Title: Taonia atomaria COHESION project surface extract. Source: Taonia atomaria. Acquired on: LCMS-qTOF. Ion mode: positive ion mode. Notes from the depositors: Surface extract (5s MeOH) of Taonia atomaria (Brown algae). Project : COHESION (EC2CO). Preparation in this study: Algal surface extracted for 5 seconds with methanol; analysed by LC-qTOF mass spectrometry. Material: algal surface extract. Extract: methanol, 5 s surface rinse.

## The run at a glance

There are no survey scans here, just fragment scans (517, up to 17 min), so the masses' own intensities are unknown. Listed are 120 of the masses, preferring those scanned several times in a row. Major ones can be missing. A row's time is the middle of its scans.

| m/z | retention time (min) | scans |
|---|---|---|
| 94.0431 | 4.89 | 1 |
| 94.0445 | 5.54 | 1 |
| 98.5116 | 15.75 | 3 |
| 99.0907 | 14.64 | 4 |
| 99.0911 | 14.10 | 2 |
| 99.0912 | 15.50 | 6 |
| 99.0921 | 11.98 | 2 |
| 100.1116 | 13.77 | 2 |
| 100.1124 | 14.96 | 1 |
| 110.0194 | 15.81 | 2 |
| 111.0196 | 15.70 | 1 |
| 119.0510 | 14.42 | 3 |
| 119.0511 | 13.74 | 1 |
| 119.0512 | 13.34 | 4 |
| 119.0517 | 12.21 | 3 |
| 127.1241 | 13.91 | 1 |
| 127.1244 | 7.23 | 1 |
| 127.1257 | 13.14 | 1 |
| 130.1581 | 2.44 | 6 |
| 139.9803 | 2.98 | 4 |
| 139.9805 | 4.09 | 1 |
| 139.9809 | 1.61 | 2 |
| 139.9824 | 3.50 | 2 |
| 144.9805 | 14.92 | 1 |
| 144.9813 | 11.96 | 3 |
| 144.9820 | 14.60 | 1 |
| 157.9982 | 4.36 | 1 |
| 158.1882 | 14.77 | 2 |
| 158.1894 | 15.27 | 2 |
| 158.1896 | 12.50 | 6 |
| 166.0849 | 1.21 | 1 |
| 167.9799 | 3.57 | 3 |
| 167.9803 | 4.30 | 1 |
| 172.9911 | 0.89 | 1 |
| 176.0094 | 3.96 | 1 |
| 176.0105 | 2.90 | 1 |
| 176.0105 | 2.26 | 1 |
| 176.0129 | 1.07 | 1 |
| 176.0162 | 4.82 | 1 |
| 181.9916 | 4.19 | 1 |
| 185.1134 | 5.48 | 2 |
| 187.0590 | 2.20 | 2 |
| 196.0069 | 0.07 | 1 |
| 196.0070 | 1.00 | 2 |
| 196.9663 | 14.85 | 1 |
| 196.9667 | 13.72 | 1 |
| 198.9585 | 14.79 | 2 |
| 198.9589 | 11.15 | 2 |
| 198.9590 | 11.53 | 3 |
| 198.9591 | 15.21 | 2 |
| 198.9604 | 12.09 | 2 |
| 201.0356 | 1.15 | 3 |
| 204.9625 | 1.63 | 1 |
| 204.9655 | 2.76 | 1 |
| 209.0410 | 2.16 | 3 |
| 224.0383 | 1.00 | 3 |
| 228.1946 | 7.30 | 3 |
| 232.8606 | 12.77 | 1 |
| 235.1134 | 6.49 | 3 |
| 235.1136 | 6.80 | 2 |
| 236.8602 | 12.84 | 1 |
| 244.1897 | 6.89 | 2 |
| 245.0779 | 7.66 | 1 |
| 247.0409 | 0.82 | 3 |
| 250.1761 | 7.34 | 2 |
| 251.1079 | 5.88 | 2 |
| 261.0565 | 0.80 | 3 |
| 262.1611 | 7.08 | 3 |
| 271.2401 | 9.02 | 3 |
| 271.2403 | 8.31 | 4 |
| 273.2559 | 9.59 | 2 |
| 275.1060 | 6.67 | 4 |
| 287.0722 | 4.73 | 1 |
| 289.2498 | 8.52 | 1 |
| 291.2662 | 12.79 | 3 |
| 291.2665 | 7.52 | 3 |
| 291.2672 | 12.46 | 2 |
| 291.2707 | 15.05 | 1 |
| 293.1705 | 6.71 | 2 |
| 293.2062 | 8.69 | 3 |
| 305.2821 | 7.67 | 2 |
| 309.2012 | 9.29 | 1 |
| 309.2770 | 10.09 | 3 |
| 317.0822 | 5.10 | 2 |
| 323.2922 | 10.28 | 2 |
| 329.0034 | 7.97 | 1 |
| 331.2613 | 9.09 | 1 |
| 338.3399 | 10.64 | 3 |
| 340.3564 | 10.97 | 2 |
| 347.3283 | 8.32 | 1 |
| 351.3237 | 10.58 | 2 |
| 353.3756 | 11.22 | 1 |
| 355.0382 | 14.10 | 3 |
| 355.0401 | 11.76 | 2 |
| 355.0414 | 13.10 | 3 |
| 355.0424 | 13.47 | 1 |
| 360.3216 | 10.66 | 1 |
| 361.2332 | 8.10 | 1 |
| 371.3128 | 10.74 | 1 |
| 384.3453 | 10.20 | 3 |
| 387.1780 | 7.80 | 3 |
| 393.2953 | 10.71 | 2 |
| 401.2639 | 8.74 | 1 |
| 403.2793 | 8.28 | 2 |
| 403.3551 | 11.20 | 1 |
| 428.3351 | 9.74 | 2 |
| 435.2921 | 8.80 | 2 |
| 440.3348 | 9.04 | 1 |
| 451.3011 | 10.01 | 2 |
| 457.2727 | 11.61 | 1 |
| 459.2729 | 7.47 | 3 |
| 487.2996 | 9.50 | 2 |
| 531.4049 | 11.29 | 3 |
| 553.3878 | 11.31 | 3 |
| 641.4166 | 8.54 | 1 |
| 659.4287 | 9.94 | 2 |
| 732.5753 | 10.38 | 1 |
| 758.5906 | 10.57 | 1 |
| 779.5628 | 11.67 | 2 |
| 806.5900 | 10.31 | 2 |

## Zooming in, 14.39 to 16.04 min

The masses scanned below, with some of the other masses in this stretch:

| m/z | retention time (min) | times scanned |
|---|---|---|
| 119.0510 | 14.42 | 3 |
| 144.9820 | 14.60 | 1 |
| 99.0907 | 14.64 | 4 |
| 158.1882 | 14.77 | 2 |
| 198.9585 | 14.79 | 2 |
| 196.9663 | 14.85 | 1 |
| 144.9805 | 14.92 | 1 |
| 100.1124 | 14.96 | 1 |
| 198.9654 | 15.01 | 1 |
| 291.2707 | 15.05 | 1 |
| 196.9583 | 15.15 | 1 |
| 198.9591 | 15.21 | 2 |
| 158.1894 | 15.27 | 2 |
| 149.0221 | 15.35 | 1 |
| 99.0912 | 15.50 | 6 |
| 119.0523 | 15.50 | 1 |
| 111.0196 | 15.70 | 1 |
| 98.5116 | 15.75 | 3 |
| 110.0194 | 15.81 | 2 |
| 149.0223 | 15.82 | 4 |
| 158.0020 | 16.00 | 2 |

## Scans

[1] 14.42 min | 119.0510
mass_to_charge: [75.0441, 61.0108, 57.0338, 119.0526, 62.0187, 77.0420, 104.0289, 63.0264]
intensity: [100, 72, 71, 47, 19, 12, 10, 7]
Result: Composition C5H11OS+; not identified further. (p = 0.98). Likely class: Organooxygen compounds.
Peak assignments: 119.0526 precursor | 77.0420 C3H9S+ (C2H2O lost) | 63.0264 C2H7S+ (C3H4O lost) | 61.0108 C2H5S+ (C3H6O lost) | 57.0338 C3H5O+ (C2H6S lost)

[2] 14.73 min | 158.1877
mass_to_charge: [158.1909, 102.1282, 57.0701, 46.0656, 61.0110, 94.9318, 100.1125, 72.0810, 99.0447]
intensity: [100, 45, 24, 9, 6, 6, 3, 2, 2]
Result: C10H24N+; most likely C10H23N as [M+H]+. No structure assigned. (p = 0.89).
Candidates for C10H23N [M+H]+, with the chance of each: N-butyl-N-ethylbutan-1-amine, CCCCN(CC)CCCC 8% | N,N-dipropylbutan-1-amine, CCCCN(CCC)CCC 6% | none of these 86%
Peak assignments: 158.1909 precursor | 102.1282 C6H16N+ (C4H8 lost) | 100.1125 C6H14N+ (C4H10 lost) | 72.0810 C4H10N+ (C6H14 lost) | 57.0701 C4H9+ | 46.0656 C2H8N+

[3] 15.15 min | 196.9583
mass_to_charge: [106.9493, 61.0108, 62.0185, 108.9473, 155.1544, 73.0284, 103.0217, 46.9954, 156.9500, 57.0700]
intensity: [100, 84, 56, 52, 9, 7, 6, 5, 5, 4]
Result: No annotation.

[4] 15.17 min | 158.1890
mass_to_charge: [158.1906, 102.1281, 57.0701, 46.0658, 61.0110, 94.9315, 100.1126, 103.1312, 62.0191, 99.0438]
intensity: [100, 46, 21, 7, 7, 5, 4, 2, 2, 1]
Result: C10H24N+; most likely C10H23N as [M+H]+. No structure assigned. (p = 0.89). Likely class: Organonitrogen compounds.
Candidates for C10H23N [M+H]+, with the chance of each: N-butyl-N-ethylbutan-1-amine, CCCCN(CC)CCCC 8% | N,N-dipropylbutan-1-amine, CCCCN(CCC)CCC 6% | none of these 86%
Peak assignments: 158.1906 precursor | 102.1281 C6H16N+ (C4H8 lost) | 100.1126 C6H14N+ (C4H10 lost) | 57.0701 C4H9+ | 46.0658 C2H8N+

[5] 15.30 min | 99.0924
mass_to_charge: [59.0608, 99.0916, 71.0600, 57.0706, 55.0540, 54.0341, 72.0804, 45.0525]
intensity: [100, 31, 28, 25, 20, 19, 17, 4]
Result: C5H11N2+; most likely C5H10N2 as [M+H]+. No structure assigned. (p = 0.86).
Peak assignments: 99.0916 precursor | 72.0804 C4H10N+ (HCN lost) | 71.0600 C3H7N2+ (C2H4 lost) | 59.0608 C2H7N2+ (C3H4 lost) | 57.0706 C4H9+ (CH2N2 lost) | 55.0540 C4H7+ (CH4N2 lost) | 54.0341 C3H4N+ (C2H7N lost)

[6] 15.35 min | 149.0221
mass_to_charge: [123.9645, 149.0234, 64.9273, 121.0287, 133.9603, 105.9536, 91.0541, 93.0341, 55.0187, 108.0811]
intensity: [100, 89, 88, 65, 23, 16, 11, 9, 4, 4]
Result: Composition C8H5O3+; not identified further. Much of the strong signal is not assigned to this ion.

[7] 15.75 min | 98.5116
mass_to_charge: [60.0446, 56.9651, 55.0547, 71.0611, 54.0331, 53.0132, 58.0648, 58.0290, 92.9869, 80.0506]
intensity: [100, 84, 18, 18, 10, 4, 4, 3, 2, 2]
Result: Unassigned.

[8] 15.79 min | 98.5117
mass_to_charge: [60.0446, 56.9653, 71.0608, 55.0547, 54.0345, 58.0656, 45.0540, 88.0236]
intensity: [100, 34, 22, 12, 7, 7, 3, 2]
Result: Not annotated.

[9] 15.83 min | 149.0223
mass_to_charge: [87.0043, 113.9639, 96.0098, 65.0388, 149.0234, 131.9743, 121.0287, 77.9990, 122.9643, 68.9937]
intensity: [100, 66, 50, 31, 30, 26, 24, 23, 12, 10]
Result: Best ion formula, uncertain: C8H5O3+. Much of the strong signal is not assigned to this ion.

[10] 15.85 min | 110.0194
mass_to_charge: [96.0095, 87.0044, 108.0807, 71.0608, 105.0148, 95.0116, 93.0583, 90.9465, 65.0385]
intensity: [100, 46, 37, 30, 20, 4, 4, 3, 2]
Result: Likely inorganic or metal-containing ion. A better scan would help confirm this. (p = 0.90)

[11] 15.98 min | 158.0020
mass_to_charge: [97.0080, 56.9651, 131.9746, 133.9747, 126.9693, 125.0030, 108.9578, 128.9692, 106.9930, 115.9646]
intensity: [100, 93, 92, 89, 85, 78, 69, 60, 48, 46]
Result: Likely inorganic or metal-containing ion. (p = 0.80)

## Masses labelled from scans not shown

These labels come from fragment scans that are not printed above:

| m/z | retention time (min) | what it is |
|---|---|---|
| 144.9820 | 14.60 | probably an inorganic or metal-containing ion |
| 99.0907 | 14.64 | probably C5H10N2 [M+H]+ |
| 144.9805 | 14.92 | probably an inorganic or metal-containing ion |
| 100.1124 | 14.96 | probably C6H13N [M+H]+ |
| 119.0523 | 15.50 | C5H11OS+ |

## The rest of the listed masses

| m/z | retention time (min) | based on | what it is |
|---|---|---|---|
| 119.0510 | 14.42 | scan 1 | C5H11OS+ |
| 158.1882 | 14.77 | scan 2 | probably C10H23N [M+H]+ |
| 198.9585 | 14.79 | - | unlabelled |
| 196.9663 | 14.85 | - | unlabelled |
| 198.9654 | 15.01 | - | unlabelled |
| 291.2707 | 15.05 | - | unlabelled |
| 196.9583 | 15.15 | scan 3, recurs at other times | unlabelled (perhaps background, or a peak's tail) |
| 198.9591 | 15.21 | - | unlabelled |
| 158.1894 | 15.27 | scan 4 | probably C10H23N [M+H]+ |
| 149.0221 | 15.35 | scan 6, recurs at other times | probably C8H5O3+ (the spectrum may be mixed) (perhaps background, or a peak's tail) |
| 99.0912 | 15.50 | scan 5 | probably C5H10N2 [M+H]+ |
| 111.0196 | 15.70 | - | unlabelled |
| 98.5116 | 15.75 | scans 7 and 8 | unlabelled |
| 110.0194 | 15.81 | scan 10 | probably an inorganic or metal-containing ion |
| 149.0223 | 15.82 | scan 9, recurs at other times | tentatively C8H5O3+ (the spectrum may be mixed) (perhaps background, or a peak's tail) |
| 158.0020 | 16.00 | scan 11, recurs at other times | probably an inorganic or metal-containing ion (perhaps background, or a peak's tail) |